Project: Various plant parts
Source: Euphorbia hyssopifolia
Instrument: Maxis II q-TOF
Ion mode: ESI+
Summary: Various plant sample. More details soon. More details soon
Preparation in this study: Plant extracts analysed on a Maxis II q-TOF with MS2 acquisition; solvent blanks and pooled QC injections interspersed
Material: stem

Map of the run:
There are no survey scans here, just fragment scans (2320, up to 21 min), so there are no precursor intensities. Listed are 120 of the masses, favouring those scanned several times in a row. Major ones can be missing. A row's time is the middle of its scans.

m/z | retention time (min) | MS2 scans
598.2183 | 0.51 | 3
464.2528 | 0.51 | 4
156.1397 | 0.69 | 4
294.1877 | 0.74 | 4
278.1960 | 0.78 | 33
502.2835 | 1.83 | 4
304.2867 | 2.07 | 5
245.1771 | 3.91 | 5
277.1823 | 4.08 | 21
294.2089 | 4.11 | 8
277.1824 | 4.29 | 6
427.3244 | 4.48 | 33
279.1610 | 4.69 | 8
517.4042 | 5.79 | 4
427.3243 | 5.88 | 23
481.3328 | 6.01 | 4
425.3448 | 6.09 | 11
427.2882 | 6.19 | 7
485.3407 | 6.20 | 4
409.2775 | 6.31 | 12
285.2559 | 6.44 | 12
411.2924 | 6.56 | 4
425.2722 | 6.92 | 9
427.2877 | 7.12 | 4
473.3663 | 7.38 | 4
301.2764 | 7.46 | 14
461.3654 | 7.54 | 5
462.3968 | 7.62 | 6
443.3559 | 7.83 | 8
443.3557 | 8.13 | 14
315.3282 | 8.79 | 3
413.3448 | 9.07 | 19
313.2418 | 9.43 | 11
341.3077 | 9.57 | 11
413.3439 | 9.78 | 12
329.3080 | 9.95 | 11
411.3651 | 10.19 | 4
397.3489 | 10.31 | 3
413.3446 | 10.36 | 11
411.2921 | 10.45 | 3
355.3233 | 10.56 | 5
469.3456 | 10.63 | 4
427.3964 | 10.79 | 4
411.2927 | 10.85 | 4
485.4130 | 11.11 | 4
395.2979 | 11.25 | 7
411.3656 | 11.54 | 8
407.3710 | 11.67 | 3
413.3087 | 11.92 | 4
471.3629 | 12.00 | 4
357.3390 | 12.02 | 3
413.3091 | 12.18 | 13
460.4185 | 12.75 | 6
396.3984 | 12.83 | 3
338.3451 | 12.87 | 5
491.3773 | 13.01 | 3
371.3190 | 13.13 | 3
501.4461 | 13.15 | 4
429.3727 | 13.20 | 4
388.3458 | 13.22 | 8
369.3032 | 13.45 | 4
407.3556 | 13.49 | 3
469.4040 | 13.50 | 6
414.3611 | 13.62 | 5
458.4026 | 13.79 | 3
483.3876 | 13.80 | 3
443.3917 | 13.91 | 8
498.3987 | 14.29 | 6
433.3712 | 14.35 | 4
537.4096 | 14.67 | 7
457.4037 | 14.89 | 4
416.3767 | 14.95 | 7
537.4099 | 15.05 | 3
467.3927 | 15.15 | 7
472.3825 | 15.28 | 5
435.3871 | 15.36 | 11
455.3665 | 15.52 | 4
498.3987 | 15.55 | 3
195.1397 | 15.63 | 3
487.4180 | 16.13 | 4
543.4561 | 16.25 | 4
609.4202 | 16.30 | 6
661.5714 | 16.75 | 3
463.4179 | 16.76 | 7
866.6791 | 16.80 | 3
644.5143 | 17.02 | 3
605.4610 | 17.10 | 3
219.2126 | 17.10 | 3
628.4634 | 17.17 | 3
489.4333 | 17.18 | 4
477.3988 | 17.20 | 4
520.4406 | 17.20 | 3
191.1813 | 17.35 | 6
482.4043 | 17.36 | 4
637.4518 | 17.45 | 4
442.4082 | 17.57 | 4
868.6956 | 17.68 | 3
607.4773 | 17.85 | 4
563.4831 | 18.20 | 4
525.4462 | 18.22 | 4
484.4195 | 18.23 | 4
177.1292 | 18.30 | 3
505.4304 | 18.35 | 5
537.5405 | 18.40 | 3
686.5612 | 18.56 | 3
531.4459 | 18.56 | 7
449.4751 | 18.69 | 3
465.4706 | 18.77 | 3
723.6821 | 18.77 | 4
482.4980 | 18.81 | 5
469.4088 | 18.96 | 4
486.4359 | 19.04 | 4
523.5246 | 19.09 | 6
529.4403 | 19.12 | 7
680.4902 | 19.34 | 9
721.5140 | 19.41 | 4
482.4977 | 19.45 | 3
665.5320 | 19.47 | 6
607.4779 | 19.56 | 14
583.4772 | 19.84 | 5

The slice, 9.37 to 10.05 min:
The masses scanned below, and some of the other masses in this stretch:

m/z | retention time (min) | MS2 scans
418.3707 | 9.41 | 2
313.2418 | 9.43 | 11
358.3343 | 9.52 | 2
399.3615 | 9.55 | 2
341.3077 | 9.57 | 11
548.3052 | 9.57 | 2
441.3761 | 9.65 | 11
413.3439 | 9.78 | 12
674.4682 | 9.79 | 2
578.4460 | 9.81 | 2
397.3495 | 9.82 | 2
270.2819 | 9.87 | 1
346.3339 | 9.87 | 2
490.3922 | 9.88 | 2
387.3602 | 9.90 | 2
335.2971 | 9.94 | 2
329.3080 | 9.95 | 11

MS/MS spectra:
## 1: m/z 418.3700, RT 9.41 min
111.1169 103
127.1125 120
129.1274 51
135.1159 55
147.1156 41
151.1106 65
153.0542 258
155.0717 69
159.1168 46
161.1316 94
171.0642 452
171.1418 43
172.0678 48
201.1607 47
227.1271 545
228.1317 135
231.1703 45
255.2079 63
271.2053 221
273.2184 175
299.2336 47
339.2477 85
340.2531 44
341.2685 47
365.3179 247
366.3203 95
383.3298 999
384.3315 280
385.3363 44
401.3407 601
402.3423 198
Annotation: Ion C27H48NO2+, likely [M+NH4]+ of C27H44O2; structure open. Some main peaks are unassigned, so the spectrum may be mixed.

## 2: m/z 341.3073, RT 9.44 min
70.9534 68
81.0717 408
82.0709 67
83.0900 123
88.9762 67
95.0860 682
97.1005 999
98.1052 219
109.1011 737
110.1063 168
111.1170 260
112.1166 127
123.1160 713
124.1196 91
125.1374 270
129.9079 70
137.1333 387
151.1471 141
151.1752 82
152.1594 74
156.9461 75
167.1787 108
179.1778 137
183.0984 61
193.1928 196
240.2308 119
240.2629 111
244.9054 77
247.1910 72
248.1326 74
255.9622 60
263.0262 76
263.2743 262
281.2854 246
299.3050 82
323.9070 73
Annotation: Composition C21H41O3+; not identified further. This scan alone may not settle the call.
Annotated peaks: 95.0860 C7H11+ | 97.1005 C7H13+ | 109.1011 C8H13+ | 111.1170 C8H15+ | 137.1333 C10H17+ | 167.1787 C12H23+ (C9H18O3 lost) | 263.2743 C19H35+ (C2H6O3 lost)

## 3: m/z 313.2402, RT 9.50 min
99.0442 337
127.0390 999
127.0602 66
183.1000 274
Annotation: Ion C18H33O4+, likely [M+H]+ of C18H32O4; structure open. This scan alone may not settle the call.
Annotated peaks: 99.0442 C5H7O2+ | 127.0390 C6H7O3+ (C12H26O lost)

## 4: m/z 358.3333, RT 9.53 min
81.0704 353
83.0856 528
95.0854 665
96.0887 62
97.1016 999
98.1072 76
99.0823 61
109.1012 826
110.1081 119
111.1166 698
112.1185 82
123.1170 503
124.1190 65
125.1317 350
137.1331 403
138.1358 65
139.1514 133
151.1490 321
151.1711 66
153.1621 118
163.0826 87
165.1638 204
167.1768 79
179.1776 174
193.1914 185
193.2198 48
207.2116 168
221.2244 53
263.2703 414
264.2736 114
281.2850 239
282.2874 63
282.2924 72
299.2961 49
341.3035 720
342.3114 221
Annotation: Ion C21H44NO3+, likely [M+NH4]+ of C21H40O3; structure open.
Annotated peaks: 81.0704 C6H9+ | 83.0856 C6H11+ | 95.0854 C7H11+ | 97.1016 C7H13+ | 109.1012 C8H13+ | 111.1166 C8H15+ | 125.1317 C9H17+ | 137.1331 C10H17+ | 151.1490 C11H19+ | 165.1638 C12H21+ | 281.2850 C19H37O+ (C2H7NO2 lost) | 341.3035 C21H41O3+ (NH3 lost)

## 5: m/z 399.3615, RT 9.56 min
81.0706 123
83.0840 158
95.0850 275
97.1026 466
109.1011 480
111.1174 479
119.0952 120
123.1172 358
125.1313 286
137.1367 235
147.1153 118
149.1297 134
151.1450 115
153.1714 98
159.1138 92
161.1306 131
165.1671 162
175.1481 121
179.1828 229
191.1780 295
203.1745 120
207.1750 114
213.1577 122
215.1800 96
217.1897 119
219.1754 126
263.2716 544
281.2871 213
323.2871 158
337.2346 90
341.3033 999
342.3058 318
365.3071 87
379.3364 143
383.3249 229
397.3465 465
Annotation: Small ions: 111.1174 C8H15+, 109.1011 C8H13+, 95.0850 C7H11+, 81.0706 C6H9+.

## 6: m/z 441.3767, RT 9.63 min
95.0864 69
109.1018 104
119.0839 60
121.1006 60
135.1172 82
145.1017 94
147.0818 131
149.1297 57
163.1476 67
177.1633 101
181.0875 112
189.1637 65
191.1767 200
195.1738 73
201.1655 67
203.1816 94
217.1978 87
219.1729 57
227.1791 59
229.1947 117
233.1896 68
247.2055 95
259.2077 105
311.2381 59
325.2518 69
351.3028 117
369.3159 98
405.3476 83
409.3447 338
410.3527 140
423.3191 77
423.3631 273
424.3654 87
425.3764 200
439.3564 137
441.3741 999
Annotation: Composition C30H49O2+; not identified further.
Annotated peaks: 95.0864 C7H11+ | 109.1018 C8H13+ | 145.1017 C11H13+ | 177.1633 C13H21+ | 189.1637 C14H21+ | 195.1738 C13H23O+ | 227.1791 C17H23+ | 229.1947 C17H25+ | 233.1896 C16H25O+ | 247.2055 C17H27O+ (C13H22O lost) | 311.2381 C22H31O+ (C8H18O lost) | 325.2518 C23H33O+ (C7H16O lost) | 369.3159 C26H41O+ (C4H8O lost) | 409.3447 C29H45O+ (CH4O lost) | 410.3527 C29H46O+• | 423.3631 C30H47O+ (H2O lost) | 441.3741 C30H49O2+ (precursor)

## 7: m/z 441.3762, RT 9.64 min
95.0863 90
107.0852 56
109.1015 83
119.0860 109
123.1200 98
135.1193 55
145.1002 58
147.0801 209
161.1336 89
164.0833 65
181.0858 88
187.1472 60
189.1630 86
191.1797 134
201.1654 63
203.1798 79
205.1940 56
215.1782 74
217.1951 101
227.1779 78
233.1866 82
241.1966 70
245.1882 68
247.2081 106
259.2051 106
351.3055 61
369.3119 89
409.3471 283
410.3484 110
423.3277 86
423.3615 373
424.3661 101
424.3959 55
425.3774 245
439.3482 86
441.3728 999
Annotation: Composition C30H49O2+; not identified further.
Annotated peaks: 95.0863 C7H11+ | 107.0852 C8H11+ | 109.1015 C8H13+ | 119.0860 C9H11+ | 145.1002 C11H13+ | 147.0801 C10H11O+ | 164.0833 C10H12O2+• | 187.1472 C14H19+ | 189.1630 C14H21+ | 191.1797 C14H23+ | 205.1940 C15H25+ | 217.1951 C16H25+ | 259.2051 C18H27O+ (C12H22O lost) | 351.3055 C26H39+ (C4H10O2 lost) | 409.3471 C29H45O+ (CH4O lost) | 423.3615 C30H47O+ (H2O lost) | 441.3728 C30H49O2+ (precursor)

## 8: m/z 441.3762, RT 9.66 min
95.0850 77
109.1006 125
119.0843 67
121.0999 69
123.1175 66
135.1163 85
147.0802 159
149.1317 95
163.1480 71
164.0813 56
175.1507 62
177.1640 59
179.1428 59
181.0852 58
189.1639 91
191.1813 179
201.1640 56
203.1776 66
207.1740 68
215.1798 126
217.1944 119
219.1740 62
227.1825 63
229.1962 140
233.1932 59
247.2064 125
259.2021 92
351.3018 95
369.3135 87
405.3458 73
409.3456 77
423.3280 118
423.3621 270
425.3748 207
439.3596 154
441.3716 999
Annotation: Composition C30H49O2+; not identified further. Class: Prenol lipids.
Annotated peaks: 95.0850 C7H11+ | 109.1006 C8H13+ | 147.0802 C10H11O+ | 177.1640 C13H21+ | 179.1428 C12H19O+ | 189.1639 C14H21+ | 201.1640 C15H21+ | 207.1740 C14H23O+ | 215.1798 C16H23+ | 217.1944 C16H25+ | 219.1740 C15H23O+ | 247.2064 C17H27O+ (C13H22O lost) | 369.3135 C26H41O+ (C4H8O lost) | 409.3456 C29H45O+ (CH4O lost) | 423.3621 C30H47O+ (H2O lost) | 441.3716 C30H49O2+ (precursor)

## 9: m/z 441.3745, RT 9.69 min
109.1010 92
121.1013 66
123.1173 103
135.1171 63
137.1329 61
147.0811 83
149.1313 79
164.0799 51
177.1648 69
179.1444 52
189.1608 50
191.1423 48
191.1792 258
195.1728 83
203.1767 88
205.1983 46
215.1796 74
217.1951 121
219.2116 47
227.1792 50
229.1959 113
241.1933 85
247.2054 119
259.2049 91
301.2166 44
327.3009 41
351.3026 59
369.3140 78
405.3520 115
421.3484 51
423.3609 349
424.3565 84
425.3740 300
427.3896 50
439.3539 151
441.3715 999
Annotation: Composition C30H49O2+; not identified further. Class: Prenol lipids.
Annotated peaks: 109.1010 C8H13+ | 137.1329 C10H17+ | 147.0811 C10H11O+ | 191.1423 C13H19O+ | 191.1792 C14H23+ | 215.1796 C16H23+ | 217.1951 C16H25+ | 219.2116 C16H27+ | 227.1792 C17H23+ | 229.1959 C17H25+ | 247.2054 C17H27O+ (C13H22O lost) | 259.2049 C18H27O+ (C12H22O lost) | 301.2166 C20H29O2+ (C10H20 lost) | 369.3140 C26H41O+ (C4H8O lost) | 405.3520 C30H45+ (2 H2O lost) | 423.3609 C30H47O+ (H2O lost) | 441.3715 C30H49O2+ (precursor)

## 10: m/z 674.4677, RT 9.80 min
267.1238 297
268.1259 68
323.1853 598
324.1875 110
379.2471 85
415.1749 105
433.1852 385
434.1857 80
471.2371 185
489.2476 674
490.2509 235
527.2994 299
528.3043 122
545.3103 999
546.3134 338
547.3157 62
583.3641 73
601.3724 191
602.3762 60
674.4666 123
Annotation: [M+NH4]+ of C39H60O8; a weak lead is CC(C)(C)c1cc(CCC(=O)OCC(CO)(CO)COC(=O)CCc2cc(C(C)(C)C)c(O)c(C(C)(C)C)c2)cc(C(C)(C)C)c1O or something close to it. Class: Benzene and substituted derivatives.
Candidates for C39H60O8 [M+NH4]+, with the chance of each: CC(C)(C)c1cc(CCC(=O)OCC(CO)(CO)COC(=O)CCc2cc(C(C)(C)C)c(O)c(C(C)(C)C)c2)cc(C(C)(C)C)c1O (43%) | not listed (57%)
Annotated peaks: 267.1238 C14H19O5+ | 323.1853 C18H27O5+ | 379.2471 C22H35O5+ | 433.1852 C23H29O8+ | 489.2476 C27H37O8+ (C12H27N lost) | 545.3103 C31H45O8+ (C8H19N lost) | 601.3724 C35H53O8+ (C4H11N lost) | 674.4666 C39H64NO8+ (precursor)

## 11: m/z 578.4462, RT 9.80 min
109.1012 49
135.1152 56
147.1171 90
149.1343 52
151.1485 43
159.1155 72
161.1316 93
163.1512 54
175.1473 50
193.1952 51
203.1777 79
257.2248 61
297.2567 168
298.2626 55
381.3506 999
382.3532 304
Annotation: Ion C34H60NO6+, likely [M+NH4]+ of C34H56O6; structure open. Class: Steroids and steroid derivatives.
Annotated peaks: 109.1012 C8H13+ | 151.1485 C11H19+ | 161.1316 C12H17+ | 175.1473 C13H19+ | 193.1952 C14H25+ | 297.2567 C22H33+ | 381.3506 C28H45+ (C6H15NO6 lost)

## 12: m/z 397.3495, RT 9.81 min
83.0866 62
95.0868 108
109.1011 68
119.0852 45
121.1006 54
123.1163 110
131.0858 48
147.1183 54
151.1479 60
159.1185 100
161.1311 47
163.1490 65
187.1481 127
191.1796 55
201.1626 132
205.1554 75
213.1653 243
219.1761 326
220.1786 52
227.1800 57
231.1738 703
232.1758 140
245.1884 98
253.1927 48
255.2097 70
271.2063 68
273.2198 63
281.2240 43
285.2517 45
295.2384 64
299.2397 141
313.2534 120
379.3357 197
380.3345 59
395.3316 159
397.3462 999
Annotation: Losses from the precursor: H2O to 379.3357. Small ions: 151.1479 C11H19+, 131.0858 C10H11+, 119.0852 C9H11+, 109.1011 C8H13+.

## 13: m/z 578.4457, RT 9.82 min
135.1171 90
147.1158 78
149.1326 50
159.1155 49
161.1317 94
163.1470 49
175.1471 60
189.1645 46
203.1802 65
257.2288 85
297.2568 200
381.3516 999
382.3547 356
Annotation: Ion C34H60NO6+, likely [M+NH4]+ of C34H56O6; structure open. Class: Steroids and steroid derivatives.
Annotated peaks: 161.1317 C12H17+ | 175.1471 C13H19+ | 189.1645 C14H21+ | 297.2568 C22H33+ | 381.3516 C28H45+ (C6H15NO6 lost)

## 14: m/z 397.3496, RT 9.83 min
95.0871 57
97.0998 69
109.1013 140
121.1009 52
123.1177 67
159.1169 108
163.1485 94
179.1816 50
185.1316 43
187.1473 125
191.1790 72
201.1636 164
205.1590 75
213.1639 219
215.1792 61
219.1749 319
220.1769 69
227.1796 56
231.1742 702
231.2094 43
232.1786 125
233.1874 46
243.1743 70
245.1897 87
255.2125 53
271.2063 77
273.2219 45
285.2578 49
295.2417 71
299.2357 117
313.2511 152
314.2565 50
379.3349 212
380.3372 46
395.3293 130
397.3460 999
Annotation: Composition C28H45O+; not identified further. Class: Steroids and steroid derivatives.
Candidates for C28H44O [M+H]+, with the chance of each: C=C(CCC(C)C1CCC2C3=C(CCC21C)C1(C)CCC(O)CC1=CC3)C(C)C (12%) | not listed (88%)
Annotated peaks: 109.1013 C8H13+ | 159.1169 C12H15+ | 185.1316 C14H17+ | 187.1473 C14H19+ | 191.1790 C14H23+ | 201.1636 C15H21+ (C13H24O lost) | 205.1590 C14H21O+ (C14H24 lost) | 213.1639 C16H21+ (C12H24O lost) | 215.1792 C16H23+ (C12H22O lost) | 219.1749 C15H23O+ (C13H22 lost) | 227.1796 C17H23+ (C11H22O lost) | 231.1742 C16H23O+ (C12H22 lost) | 243.1743 C17H23O+ (C11H22 lost) | 245.1897 C17H25O+ (C11H20 lost) | 271.2063 C19H27O+ (C9H18 lost) | 273.2219 C19H29O+ (C9H16 lost) | 285.2578 C21H33+ (C7H12O lost) | 295.2417 C22H31+ (C6H14O lost) | 299.2357 C21H31O+ (C7H14 lost) | 313.2511 C22H33O+ (C6H12 lost) | 379.3349 C28H43+ (H2O lost) | 397.3460 C28H45O+ (precursor)

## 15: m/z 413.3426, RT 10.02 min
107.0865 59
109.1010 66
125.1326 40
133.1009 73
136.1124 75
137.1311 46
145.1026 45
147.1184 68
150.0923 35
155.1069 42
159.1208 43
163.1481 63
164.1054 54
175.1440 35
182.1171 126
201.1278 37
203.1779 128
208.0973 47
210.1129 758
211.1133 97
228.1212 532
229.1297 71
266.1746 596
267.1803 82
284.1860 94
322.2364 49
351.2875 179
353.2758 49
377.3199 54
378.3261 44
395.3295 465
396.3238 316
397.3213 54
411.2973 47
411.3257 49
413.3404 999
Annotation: Ion formula probably C28H45O2+. This scan alone may not settle the call. Some main peaks are unassigned, so the spectrum may be mixed.

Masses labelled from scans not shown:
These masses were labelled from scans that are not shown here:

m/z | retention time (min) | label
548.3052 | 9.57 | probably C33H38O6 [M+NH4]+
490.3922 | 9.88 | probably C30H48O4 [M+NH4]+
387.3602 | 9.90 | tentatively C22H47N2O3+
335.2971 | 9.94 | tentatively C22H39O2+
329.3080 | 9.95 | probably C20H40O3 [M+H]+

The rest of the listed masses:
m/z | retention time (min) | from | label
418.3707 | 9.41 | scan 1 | probably C27H44O2 [M+NH4]+ (the spectrum may be mixed)
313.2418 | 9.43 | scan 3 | probably C18H32O4 [M+H]+
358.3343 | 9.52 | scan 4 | probably C21H40O3 [M+NH4]+
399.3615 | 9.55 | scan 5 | not assigned
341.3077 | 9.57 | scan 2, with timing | probably [M+H]+ of the molecule that gives 358.3343 (C21H40O3)
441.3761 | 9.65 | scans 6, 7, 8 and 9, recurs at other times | C30H49O2+ (perhaps background, or a peak's tail)
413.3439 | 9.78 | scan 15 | tentatively C28H45O2+ (the spectrum may be mixed)
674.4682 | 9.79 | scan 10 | tentatively CC(C)(C)c1cc(CCC(=O)OCC(CO)(CO)COC(=O)CCc2cc(C(C)(C)C)c(O)c(C(C)(C)C)c2)cc(C(C)(C)C)c1O or an isomer, C39H60O8 [M+NH4]+, usually a lab contaminant
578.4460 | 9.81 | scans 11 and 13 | probably C34H56O6 [M+NH4]+
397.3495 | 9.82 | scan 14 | C28H45O+
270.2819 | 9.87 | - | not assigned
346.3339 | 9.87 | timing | probably [M+NH4]+ of the molecule that gives 329.3080 (C20H40O3)

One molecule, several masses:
- At 9.52 min, 2 masses probably come from one molecule, C21H40O3: 358.3343 [M+NH4]+ and 341.3077 [M+H]+.
- At 9.95 min, 2 masses probably come from one molecule, C20H40O3: 329.3080 [M+H]+ and 346.3339 [M+NH4]+.